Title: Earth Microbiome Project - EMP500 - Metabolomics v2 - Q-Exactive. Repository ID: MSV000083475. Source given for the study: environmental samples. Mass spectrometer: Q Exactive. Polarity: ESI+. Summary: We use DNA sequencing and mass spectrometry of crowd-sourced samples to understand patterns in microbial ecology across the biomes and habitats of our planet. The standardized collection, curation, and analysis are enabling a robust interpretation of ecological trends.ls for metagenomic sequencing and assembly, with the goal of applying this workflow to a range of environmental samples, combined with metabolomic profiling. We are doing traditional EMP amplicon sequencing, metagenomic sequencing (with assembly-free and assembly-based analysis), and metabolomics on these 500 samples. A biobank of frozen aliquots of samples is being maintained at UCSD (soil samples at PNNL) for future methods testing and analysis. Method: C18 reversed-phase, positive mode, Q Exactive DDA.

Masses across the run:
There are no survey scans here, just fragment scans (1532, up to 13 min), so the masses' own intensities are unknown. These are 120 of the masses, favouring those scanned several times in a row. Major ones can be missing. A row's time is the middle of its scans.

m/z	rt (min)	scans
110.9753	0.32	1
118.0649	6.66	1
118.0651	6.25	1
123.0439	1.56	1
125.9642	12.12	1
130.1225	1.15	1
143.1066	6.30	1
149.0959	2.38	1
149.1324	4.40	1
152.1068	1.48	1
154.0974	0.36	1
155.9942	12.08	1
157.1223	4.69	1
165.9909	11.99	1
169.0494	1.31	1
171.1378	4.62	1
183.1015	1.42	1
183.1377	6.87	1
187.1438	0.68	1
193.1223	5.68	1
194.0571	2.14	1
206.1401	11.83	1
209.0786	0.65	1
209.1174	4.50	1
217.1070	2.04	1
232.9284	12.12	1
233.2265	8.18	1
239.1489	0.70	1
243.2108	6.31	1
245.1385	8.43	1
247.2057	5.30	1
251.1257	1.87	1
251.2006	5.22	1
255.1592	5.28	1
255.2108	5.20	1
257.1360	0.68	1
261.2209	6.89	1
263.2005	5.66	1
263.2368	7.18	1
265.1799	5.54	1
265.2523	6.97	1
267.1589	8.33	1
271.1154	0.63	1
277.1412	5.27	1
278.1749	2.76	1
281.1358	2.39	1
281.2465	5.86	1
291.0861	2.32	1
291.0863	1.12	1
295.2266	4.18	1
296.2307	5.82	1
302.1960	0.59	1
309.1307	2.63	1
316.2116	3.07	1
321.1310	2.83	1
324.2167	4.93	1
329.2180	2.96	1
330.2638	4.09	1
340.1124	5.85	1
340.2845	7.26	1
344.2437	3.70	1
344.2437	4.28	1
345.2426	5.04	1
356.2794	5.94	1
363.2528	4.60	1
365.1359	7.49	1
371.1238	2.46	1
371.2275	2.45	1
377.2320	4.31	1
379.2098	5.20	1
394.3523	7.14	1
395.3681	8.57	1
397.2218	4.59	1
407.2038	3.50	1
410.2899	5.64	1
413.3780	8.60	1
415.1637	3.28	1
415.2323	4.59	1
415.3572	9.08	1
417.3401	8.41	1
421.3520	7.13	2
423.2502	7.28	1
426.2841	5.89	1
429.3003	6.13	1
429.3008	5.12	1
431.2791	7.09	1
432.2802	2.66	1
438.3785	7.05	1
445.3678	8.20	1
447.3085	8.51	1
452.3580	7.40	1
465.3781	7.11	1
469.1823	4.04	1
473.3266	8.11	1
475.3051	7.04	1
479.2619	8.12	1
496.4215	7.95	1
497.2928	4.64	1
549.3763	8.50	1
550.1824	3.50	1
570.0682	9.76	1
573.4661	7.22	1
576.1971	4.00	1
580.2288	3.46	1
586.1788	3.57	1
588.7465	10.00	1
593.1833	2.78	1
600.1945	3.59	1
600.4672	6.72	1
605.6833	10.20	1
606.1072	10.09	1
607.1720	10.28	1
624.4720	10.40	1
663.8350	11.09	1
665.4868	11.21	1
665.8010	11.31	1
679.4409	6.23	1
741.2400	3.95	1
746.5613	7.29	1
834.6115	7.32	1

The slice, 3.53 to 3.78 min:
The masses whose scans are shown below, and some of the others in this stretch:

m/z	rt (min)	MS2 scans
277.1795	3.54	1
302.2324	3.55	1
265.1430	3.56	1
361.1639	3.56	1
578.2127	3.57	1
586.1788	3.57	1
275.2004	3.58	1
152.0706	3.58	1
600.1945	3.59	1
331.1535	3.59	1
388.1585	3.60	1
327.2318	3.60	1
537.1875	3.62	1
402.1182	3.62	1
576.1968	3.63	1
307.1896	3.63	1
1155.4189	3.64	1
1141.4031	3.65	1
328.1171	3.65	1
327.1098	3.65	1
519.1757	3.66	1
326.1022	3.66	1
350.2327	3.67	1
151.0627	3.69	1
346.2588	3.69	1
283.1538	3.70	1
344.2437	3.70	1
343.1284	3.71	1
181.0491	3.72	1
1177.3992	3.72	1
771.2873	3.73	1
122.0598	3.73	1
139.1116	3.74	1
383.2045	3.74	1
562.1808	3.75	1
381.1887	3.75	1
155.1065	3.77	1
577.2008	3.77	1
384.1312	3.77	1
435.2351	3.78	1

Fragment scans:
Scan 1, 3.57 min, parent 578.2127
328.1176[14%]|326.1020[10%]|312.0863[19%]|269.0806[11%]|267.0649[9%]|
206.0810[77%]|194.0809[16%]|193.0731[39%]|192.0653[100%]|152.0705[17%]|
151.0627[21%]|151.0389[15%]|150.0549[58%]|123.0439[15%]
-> [M+H]+ of C30H31N3O9; a weak lead is CC(=O)NCCc1ccc2c(c1)OC(c1ccc3c(c1)OC(NC(C)=O)C(c1ccc(O)c(O)c1)O3)C(NC(C)=O)O2 or something close to it. Confidence 0.51.
Possible structures for C30H31N3O9 [M+H]+ (probability):
  11% CC(=O)NCCc1ccc2c(c1)OC(NC(C)=O)C(c1ccc3c(c1)OC(NC(C)=O)C(c1ccc(O)c(O)c1)O3)O2
  11% CC(=O)NCCc1ccc2c(c1)OC(c1ccc3c(c1)OC(NC(C)=O)C(c1ccc(O)c(O)c1)O3)C(NC(C)=O)O2
  11% CC(=O)NCCc1ccc2c(c1)OC(c1ccc3c(c1)OC(c1ccc(O)c(O)c1)C(NC(C)=O)O3)C(NC(C)=O)O2
  10% CC(=O)NCCc1ccc2c(c1)OC(NC(C)=O)C(c1ccc3c(c1)OC(c1ccc(O)c(O)c1)C(NC(C)=O)O3)O2
  57% other
Fragment ions:
  m/z 328.1176 C18H18NO5+
  m/z 326.1020 C18H16NO5+
  m/z 312.0863 C17H14NO5+
  m/z 269.0806 C16H13O4+
  m/z 267.0649 C16H11O4+
  m/z 206.0810 C11H12NO3+
  m/z 194.0809 C10H12NO3+
  m/z 193.0731 C10H11NO3+•
  m/z 192.0653 C10H10NO3+
  m/z 152.0705 C8H10NO2+
  m/z 151.0627 C8H9NO2+•
  m/z 151.0389 C8H7O3+
  m/z 150.0549 C8H8NO2+
  m/z 123.0439 C7H7O2+

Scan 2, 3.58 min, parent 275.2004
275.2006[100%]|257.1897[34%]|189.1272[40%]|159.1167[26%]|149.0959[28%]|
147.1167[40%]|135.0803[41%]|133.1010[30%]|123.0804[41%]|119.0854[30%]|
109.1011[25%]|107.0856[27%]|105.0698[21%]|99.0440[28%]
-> Composition C18H27O2+; not identified further. Confidence 1.00.
Fragment ions:
  m/z 275.2006 precursor
  m/z 257.1897 C18H25O+
  m/z 189.1272 C13H17O+
  m/z 159.1167 C12H15+
  m/z 149.0959 C10H13O+
  m/z 147.1167 C11H15+
  m/z 135.0803 C9H11O+
  m/z 133.1010 C10H13+
  m/z 123.0804 C8H11O+
  m/z 119.0854 C9H11+
  m/z 109.1011 C8H13+
  m/z 107.0856 C8H11+
  m/z 105.0698 C8H9+
  m/z 99.0440 C5H7O2+

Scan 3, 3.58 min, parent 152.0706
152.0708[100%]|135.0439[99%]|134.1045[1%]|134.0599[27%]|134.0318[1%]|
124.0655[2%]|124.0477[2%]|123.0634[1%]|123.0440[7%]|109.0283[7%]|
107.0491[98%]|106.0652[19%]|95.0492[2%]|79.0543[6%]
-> Composition C8H10NO2+; not identified further. Confidence 1.00.
Fragment ions:
  m/z 152.0708 precursor
  m/z 135.0439 C8H7O2+
  m/z 134.0599 C8H8NO+
  m/z 123.0440 C7H7O2+
  m/z 109.0283 C6H5O2+
  m/z 107.0491 C7H7O+
  m/z 106.0652 C7H8N+
  m/z 79.0543 C6H7+

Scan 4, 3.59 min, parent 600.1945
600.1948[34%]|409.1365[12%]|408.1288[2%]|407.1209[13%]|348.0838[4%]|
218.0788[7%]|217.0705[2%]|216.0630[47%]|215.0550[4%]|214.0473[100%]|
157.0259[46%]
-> Comes out with scan 1, and together they fit one molecule, C30H31N3O9, as [M+H]+ there and [M+Na]+ here. So this ion is probably C30H31N3NaO9+.
Possible structures for C30H31N3O9 [M+Na]+ (probability):
  10% CC(=O)NCCc1ccc2c(c1)OC(c1ccc3c(c1)OC(c1ccc(O)c(O)c1)C(NC(C)=O)O3)C(NC(C)=O)O2
  7% CC(=O)NCCc1ccc2c(c1)OC(NC(C)=O)C(c1ccc3c(c1)OC(NC(C)=O)C(c1ccc(O)c(O)c1)O3)O2
  5% CC(=O)NCCc1ccc2c(c1)OC(NC(C)=O)C(c1ccc3c(c1)OC(c1ccc(O)c(O)c1)C(NC(C)=O)O3)O2
  4% CC(=O)NCCc1ccc2c(c1)OC(c1ccc3c(c1)OC(NC(C)=O)C(c1ccc(O)c(O)c1)O3)C(NC(C)=O)O2
  74% other
Fragment ions:
  m/z 600.1948 precursor
  m/z 409.1365 C20H22N2NaO6+
  m/z 407.1209 C20H20N2NaO6+
  m/z 218.0788 C10H13NNaO3+
  m/z 216.0630 C10H11NNaO3+
  m/z 215.0550 C9H11O6+
  m/z 214.0473 C10H9NNaO3+
  m/z 157.0259 C8H6NaO2+

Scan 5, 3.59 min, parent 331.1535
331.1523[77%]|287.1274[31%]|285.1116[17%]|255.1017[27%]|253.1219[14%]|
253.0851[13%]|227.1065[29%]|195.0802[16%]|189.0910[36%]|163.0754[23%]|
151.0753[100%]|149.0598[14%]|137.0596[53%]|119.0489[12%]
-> Composition C19H23O5+; not identified further. Confidence 1.00.
Fragment ions:
  m/z 331.1523 precursor
  m/z 287.1274 C17H19O4+
  m/z 285.1116 C17H17O4+
  m/z 255.1017 C16H15O3+
  m/z 253.1219 C17H17O2+
  m/z 253.0851 C16H13O3+
  m/z 227.1065 C15H15O2+
  m/z 195.0802 C14H11O+
  m/z 189.0910 C12H13O2+
  m/z 163.0754 C10H11O2+
  m/z 151.0753 C9H11O2+
  m/z 149.0598 C9H9O2+
  m/z 137.0596 C8H9O2+
  m/z 119.0489 C8H7O+

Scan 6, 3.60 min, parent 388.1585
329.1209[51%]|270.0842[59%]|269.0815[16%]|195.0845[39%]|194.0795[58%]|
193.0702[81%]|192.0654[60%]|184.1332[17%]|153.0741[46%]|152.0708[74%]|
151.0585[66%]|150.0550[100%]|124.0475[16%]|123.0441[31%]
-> By mass alone: 152.0708 C8H10NO2+, 123.0441 C7H7O2+.

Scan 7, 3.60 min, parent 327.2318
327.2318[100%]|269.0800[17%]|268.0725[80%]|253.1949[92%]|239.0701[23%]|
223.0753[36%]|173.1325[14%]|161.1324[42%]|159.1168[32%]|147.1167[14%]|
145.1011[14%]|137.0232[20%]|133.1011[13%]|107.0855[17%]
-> Composition C22H31O2+; not identified further. Confidence 0.99.
Fragment ions:
  m/z 327.2318 precursor
  m/z 253.1949 C19H25+
  m/z 173.1325 C13H17+
  m/z 161.1324 C12H17+
  m/z 159.1168 C12H15+
  m/z 147.1167 C11H15+
  m/z 145.1011 C11H13+
  m/z 133.1011 C10H13+
  m/z 107.0855 C8H11+

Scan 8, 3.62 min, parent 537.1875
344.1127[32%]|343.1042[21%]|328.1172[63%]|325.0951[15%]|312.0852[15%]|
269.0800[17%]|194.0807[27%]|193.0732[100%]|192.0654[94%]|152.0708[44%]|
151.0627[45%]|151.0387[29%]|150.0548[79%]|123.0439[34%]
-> By mass alone: 152.0708 C8H10NO2+, 123.0439 C7H7O2+. Tentative formulas, best first: C29H33N2O4S2+ 0.08.

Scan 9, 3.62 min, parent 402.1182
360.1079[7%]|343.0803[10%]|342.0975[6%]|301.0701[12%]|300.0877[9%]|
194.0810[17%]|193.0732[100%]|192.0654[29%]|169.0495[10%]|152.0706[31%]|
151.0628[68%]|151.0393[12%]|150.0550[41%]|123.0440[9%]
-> Best ion formula, uncertain: C20H20NO8+. Confidence 0.61.
Fragment ions:
  m/z 360.1079 C18H18NO7+
  m/z 343.0803 C18H15O7+
  m/z 342.0975 C18H16NO6+
  m/z 301.0701 C16H13O6+
  m/z 194.0810 C10H12NO3+
  m/z 193.0732 C10H11NO3+•
  m/z 192.0654 C10H10NO3+
  m/z 169.0495 C8H9O4+
  m/z 152.0706 C8H10NO2+
  m/z 151.0628 C8H9NO2+•
  m/z 151.0393 C8H7O3+
  m/z 150.0550 C8H8NO2+
  m/z 123.0440 C7H7O2+

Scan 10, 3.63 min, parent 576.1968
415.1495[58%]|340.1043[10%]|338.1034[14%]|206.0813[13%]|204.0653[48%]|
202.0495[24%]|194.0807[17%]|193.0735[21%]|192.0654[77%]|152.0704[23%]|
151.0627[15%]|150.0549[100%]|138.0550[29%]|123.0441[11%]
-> [M+H]+ of C30H29N3O9; a weak lead is CC(=O)NC=Cc1ccc2c(c1)OC(c1ccc3c(c1)OC(c1ccc(O)c(O)c1)C(NC(C)=O)O3)C(NC(C)=O)O2 or something close to it. Confidence 0.52.
Possible structures for C30H29N3O9 [M+H]+ (probability):
  35% CC(=O)NC=Cc1ccc2c(c1)OC(c1ccc3c(c1)OC(c1ccc(O)c(O)c1)C(NC(C)=O)O3)C(NC(C)=O)O2
  3% CC(=O)NC=Cc1ccc2c(c1)OC(NC(C)=O)C(c1ccc3c(c1)OC(NC(C)=O)C(c1ccc(O)c(O)c1)O3)O2 (in silico)
  62% other
Fragment ions:
  m/z 415.1495 C21H23N2O7+
  m/z 338.1034 C19H16NO5+
  m/z 206.0813 C11H12NO3+
  m/z 204.0653 C11H10NO3+
  m/z 202.0495 C11H8NO3+
  m/z 194.0807 C10H12NO3+
  m/z 193.0735 C10H11NO3+•
  m/z 192.0654 C10H10NO3+
  m/z 152.0704 C8H10NO2+
  m/z 151.0627 C8H9NO2+•
  m/z 150.0549 C8H8NO2+
  m/z 138.0550 C7H8NO2+
  m/z 123.0441 C7H7O2+

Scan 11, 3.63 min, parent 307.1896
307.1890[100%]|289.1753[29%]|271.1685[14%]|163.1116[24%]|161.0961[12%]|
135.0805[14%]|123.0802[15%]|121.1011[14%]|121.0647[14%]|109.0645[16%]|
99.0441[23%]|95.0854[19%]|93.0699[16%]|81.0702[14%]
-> Composition C18H27O4+; not identified further. Confidence 0.97.
Fragment ions:
  m/z 307.1890 precursor
  m/z 271.1685 C18H23O2+
  m/z 163.1116 C11H15O+
  m/z 161.0961 C11H13O+
  m/z 135.0805 C9H11O+
  m/z 123.0802 C8H11O+
  m/z 121.0647 C8H9O+
  m/z 109.0645 C7H9O+
  m/z 99.0441 C5H7O2+
  m/z 95.0854 C7H11+
  m/z 93.0699 C7H9+
  m/z 81.0702 C6H9+

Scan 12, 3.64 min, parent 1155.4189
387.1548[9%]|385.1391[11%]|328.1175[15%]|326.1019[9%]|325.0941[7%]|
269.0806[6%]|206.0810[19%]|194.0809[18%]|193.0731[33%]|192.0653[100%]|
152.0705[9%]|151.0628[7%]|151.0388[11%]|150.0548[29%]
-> Comes out with scan 1, and the two masses fit one molecule, C30H31N3O9, as [M+H]+ there and [2M+H]+ here. So this ion is probably C60H63N6O18+.
Fragment ions:
  m/z 385.1391 C20H21N2O6+
  m/z 328.1175 C18H18NO5+
  m/z 326.1019 C18H16NO5+
  m/z 269.0806 C16H13O4+
  m/z 206.0810 C11H12NO3+
  m/z 194.0809 C10H12NO3+
  m/z 193.0731 C10H11NO3+•
  m/z 192.0653 C10H10NO3+
  m/z 152.0705 C8H10NO2+
  m/z 151.0388 C8H7O3+
  m/z 150.0548 C8H8NO2+

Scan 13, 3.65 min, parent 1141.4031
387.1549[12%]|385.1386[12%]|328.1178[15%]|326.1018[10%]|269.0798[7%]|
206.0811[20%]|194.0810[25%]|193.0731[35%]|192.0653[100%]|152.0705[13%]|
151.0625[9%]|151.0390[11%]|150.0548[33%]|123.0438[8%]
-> By mass alone: 152.0705 C8H10NO2+, 123.0438 C7H7O2+.

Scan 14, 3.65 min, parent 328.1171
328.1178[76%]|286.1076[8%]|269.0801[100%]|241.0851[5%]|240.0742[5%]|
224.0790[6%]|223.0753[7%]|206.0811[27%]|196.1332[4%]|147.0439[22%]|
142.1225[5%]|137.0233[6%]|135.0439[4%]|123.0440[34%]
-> Composition C18H18NO5+; not identified further. Confidence 0.97.
Fragment ions:
  m/z 328.1178 precursor
  m/z 286.1076 C16H16NO4+
  m/z 269.0801 C16H13O4+
  m/z 241.0851 C15H13O3+
  m/z 223.0753 C15H11O2+
  m/z 206.0811 C11H12NO3+
  m/z 147.0439 C9H7O2+
  m/z 137.0233 C7H5O3+
  m/z 135.0439 C8H7O2+
  m/z 123.0440 C7H7O2+

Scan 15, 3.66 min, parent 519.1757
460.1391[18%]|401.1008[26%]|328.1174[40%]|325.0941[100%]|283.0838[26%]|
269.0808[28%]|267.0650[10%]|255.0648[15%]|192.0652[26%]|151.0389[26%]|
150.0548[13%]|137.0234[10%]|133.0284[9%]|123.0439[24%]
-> By mass alone: 123.0439 C7H7O2+. Tentative formulas, best first: C28H27N2O8+ 0.40.

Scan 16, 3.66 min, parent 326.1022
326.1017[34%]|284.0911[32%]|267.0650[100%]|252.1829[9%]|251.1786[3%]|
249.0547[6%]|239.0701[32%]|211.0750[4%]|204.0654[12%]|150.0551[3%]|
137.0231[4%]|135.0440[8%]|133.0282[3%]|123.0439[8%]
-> Composition C18H16NO5+; not identified further. Confidence 0.99.
Fragment ions:
  m/z 326.1017 precursor
  m/z 284.0911 C16H14NO4+
  m/z 267.0650 C16H11O4+
  m/z 249.0547 C16H9O3+
  m/z 239.0701 C15H11O3+
  m/z 204.0654 C11H10NO3+
  m/z 135.0440 C8H7O2+
  m/z 123.0439 C7H7O2+

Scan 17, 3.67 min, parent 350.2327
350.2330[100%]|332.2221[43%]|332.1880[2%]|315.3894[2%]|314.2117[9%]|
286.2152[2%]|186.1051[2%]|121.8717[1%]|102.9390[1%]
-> Ion C20H32NO4+, likely [M+H]+ of C20H31NO4; structure open. Confidence 0.92.
Possible structures for C20H31NO4 [M+H]+ (probability):
  10% CC12CC3(CCC4C(C)(C(=O)O)CCCC4(C)C3CC1O)CC(=O)N2
  90% other
Fragment ions:
  m/z 350.2330 precursor
  m/z 332.2221 C20H30NO3+
  m/z 314.2117 C20H28NO2+

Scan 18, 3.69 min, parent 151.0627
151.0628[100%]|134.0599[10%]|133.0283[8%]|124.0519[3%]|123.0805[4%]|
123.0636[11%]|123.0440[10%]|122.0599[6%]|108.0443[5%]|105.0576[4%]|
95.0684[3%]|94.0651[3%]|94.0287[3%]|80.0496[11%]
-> Losses from the precursor: HCN to 124.0519, CH2O2 to 105.0576. By mass alone: 123.0440 C7H7O2+, 122.0599 C7H8NO+, 108.0443 C6H6NO+, 94.0651 C6H8N+, 94.0287 C5H4NO+, 80.0496 C5H6N+.

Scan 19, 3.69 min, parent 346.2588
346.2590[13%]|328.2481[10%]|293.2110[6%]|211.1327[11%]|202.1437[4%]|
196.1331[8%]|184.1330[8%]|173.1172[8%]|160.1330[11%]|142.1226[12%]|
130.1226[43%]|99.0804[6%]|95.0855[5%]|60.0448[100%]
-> Ion C18H36NO5+, likely [M+H]+ of C18H35NO5; structure open. A better scan would help confirm this. Confidence 0.73.
Fragment ions:
  m/z 346.2590 precursor
  m/z 328.2481 C18H34NO4+
  m/z 293.2110 C18H29O3+
  m/z 202.1437 C10H20NO3+
  m/z 184.1330 C10H18NO2+
  m/z 173.1172 C9H17O3+
  m/z 160.1330 C8H18NO2+
  m/z 142.1226 C8H16NO+
  m/z 130.1226 C7H16NO+
  m/z 99.0804 C6H11O+
  m/z 95.0855 C7H11+
  m/z 60.0448 C2H6NO+

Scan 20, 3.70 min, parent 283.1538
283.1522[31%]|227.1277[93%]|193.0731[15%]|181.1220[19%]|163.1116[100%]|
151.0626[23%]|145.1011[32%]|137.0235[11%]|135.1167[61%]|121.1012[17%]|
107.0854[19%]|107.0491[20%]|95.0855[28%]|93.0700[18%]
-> Composition C15H23O5+; not identified further. Confidence 1.00.
Fragment ions:
  m/z 283.1522 precursor
  m/z 227.1277 C12H19O4+
  m/z 181.1220 C11H17O2+
  m/z 163.1116 C11H15O+
  m/z 145.1011 C11H13+
  m/z 137.0235 C7H5O3+
  m/z 135.1167 C10H15+
  m/z 107.0854 C8H11+
  m/z 107.0491 C7H7O+
  m/z 95.0855 C7H11+
  m/z 93.0700 C7H9+

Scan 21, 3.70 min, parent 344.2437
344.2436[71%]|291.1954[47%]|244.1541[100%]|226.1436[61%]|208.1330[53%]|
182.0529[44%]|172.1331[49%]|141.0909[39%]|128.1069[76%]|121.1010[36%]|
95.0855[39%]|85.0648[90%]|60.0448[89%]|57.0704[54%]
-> Best ion formula, uncertain: C18H34NO5+. Confidence 0.78.
Fragment ions:
  m/z 344.2436 precursor
  m/z 291.1954 C18H27O3+
  m/z 244.1541 C12H22NO4+
  m/z 226.1436 C12H20NO3+
  m/z 172.1331 C9H18NO2+
  m/z 141.0909 C8H13O2+
  m/z 128.1069 C7H14NO+
  m/z 95.0855 C7H11+
  m/z 85.0648 C5H9O+
  m/z 60.0448 C2H6NO+
  m/z 57.0704 C4H9+

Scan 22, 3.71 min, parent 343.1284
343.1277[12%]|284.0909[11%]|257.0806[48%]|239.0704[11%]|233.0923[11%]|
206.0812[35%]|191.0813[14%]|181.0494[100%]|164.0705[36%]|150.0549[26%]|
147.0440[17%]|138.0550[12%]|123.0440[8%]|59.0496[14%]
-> Best ion formula, uncertain: C18H19N2O5+. Confidence 0.57.
Fragment ions:
  m/z 343.1277 precursor
  m/z 284.0909 C16H14NO4+
  m/z 257.0806 C15H13O4+
  m/z 239.0704 C15H11O3+
  m/z 233.0923 C12H13N2O3+
  m/z 206.0812 C11H12NO3+
  m/z 191.0813 C10H11N2O2+
  m/z 181.0494 C9H9O4+
  m/z 164.0705 C9H10NO2+
  m/z 150.0549 C8H8NO2+
  m/z 147.0440 C9H7O2+
  m/z 138.0550 C7H8NO2+
  m/z 123.0440 C7H7O2+
  m/z 59.0496 C3H7O+

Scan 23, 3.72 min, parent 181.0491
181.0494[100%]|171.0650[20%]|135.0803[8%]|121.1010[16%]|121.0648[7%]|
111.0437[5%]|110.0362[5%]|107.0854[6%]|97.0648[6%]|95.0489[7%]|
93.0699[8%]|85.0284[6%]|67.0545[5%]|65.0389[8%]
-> Composition C9H9O4+; not identified further. Confidence 1.00.
Fragment ions:
  m/z 181.0494 precursor
  m/z 111.0437 C6H7O2+
  m/z 110.0362 C6H6O2+•
  m/z 97.0648 C6H9O+
  m/z 95.0489 C6H7O+
  m/z 93.0699 C7H9+
  m/z 85.0284 C4H5O2+
  m/z 67.0545 C5H7+
  m/z 65.0389 C5H5+

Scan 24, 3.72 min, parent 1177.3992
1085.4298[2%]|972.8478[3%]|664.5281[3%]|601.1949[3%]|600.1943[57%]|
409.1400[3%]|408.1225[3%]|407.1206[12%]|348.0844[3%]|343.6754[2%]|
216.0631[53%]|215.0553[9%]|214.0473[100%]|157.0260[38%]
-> Best ion formula, uncertain: C60H62N6NaO18+. Another ion of the same compound would help confirm this. Confidence 0.62.
Fragment ions:
  m/z 216.0631 C10H11NNaO3+
  m/z 214.0473 C10H9NNaO3+

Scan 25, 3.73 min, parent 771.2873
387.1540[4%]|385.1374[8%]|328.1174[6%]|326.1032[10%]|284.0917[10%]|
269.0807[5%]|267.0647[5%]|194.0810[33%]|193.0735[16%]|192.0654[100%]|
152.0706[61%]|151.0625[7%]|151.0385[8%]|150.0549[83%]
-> By mass alone: 152.0706 C8H10NO2+, 151.0385 C8H7O3+.

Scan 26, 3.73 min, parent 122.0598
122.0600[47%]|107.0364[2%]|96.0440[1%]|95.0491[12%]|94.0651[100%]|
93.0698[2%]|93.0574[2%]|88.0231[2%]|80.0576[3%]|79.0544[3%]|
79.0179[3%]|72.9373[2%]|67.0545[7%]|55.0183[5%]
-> Composition C7H8NO+; not identified further. Confidence 1.00.
Fragment ions:
  m/z 122.0600 precursor
  m/z 95.0491 C6H7O+
  m/z 94.0651 C6H8N+
  m/z 67.0545 C5H7+
  m/z 55.0183 C3H3O+

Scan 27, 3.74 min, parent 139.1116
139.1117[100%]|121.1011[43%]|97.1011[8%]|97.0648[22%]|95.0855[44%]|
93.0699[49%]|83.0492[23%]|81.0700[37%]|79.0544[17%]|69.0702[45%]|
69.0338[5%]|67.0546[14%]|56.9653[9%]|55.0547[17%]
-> Composition C9H15O+; not identified further. Confidence 1.00.
Fragment ions:
  m/z 139.1117 precursor
  m/z 97.1011 C7H13+
  m/z 97.0648 C6H9O+
  m/z 95.0855 C7H11+
  m/z 93.0699 C7H9+
  m/z 83.0492 C5H7O+
  m/z 81.0700 C6H9+
  m/z 79.0544 C6H7+
  m/z 69.0702 C5H9+
  m/z 69.0338 C4H5O+
  m/z 67.0546 C5H7+
  m/z 55.0547 C4H7+

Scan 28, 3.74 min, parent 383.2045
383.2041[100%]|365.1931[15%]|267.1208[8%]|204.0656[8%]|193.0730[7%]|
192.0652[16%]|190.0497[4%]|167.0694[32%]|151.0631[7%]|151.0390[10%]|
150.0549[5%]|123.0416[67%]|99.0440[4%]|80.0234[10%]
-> Best ion formula, uncertain: C18H32NaO7+. Confidence 0.56.
Fragment ions:
  m/z 383.2041 precursor
  m/z 365.1931 C18H30NaO6+
  m/z 267.1208 C12H20NaO5+
  m/z 167.0694 C9H11O3+
  m/z 151.0390 C8H7O3+
  m/z 123.0416 C5H8NaO2+
  m/z 99.0440 C5H7O2+

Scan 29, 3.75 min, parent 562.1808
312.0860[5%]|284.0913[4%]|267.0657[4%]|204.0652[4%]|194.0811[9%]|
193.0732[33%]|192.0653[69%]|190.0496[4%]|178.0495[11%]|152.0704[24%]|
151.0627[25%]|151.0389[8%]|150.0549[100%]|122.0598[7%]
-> By mass alone: 152.0704 C8H10NO2+, 122.0598 C7H8NO+.

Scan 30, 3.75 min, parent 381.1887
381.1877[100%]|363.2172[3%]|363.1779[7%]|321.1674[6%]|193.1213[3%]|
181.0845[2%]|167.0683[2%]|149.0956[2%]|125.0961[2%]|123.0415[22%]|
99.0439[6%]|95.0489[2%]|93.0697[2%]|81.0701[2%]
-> Losses from the precursor: H2O to 363.1779, C2H4O2 to 321.1674. Tentative formulas, best first: C18H30NaO7+ 0.54. Top candidate: [M+Na]+ of C18H30O7. Under C18H30NaO7+: peaks explained: 363.1779 C18H28NaO6+, 321.1674 C16H26NaO5+, 193.1213 C12H17O2+, 167.0683 C7H12NaO3+, 149.0956 C10H13O+, 125.0961 C8H13O+, 123.0415 C5H8NaO2+, 99.0439 C5H7O2+, 95.0489 C6H7O+, 93.0697 C7H9+, 81.0701 C6H9+.

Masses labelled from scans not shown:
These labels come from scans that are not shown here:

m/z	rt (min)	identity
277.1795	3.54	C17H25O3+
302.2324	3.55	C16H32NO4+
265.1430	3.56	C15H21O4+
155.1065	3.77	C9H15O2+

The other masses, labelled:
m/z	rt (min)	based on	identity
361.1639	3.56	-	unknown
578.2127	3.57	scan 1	tentatively CC(=O)NCCc1ccc2c(c1)OC(c1ccc3c(c1)OC(NC(C)=O)C(c1ccc(O)c(O)c1)O3)C(NC(C)=O)O2 or an isomer, C30H31N3O9 [M+H]+
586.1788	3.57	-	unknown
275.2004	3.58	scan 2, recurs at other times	C18H27O2+ (perhaps background, or a peak's tail)
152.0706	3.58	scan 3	C8H10NO2+
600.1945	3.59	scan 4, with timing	probably [M+Na]+ of the molecule that gives 578.2127 (C30H31N3O9)
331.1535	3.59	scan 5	C19H23O5+
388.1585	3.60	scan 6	unknown
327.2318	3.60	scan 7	C22H31O2+
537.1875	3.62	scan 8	unknown
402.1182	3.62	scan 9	tentatively C20H20NO8+
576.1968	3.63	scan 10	tentatively CC(=O)NC=Cc1ccc2c(c1)OC(c1ccc3c(c1)OC(c1ccc(O)c(O)c1)C(NC(C)=O)O3)C(NC(C)=O)O2 or an isomer, C30H29N3O9 [M+H]+
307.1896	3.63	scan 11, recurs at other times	C18H27O4+ (perhaps background, or a peak's tail)
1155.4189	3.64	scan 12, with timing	probably [2M+H]+ of the molecule that gives 578.2127 (C30H31N3O9)
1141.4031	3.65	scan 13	unknown
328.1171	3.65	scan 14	C18H18NO5+
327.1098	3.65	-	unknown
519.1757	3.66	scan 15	unknown
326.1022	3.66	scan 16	C18H16NO5+
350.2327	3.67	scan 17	probably C20H31NO4 [M+H]+
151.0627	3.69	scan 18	unknown
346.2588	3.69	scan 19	probably C18H35NO5 [M+H]+
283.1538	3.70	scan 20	C15H23O5+
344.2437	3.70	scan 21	tentatively C18H34NO5+
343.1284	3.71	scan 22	tentatively C18H19N2O5+
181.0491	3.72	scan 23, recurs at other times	C9H9O4+ (perhaps background, or a peak's tail)
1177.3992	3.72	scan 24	tentatively C60H62N6NaO18+
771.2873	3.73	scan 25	unknown
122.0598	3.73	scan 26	C7H8NO+
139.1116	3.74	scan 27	C9H15O+
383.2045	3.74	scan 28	tentatively C18H32NaO7+
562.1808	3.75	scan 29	unknown
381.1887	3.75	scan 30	unknown
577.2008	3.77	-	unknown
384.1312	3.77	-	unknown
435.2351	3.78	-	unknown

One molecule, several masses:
- At 3.57 min, 3 masses probably come from one molecule, tentatively CC(=O)NCCc1ccc2c(c1)OC(c1ccc3c(c1)OC(NC(C)=O)C(c1ccc(O)c(O)c1)O3)C(NC(C)=O)O2 or an isomer (C30H31N3O9): 578.2127 [M+H]+, 600.1945 [M+Na]+ and 1155.4189 [2M+H]+.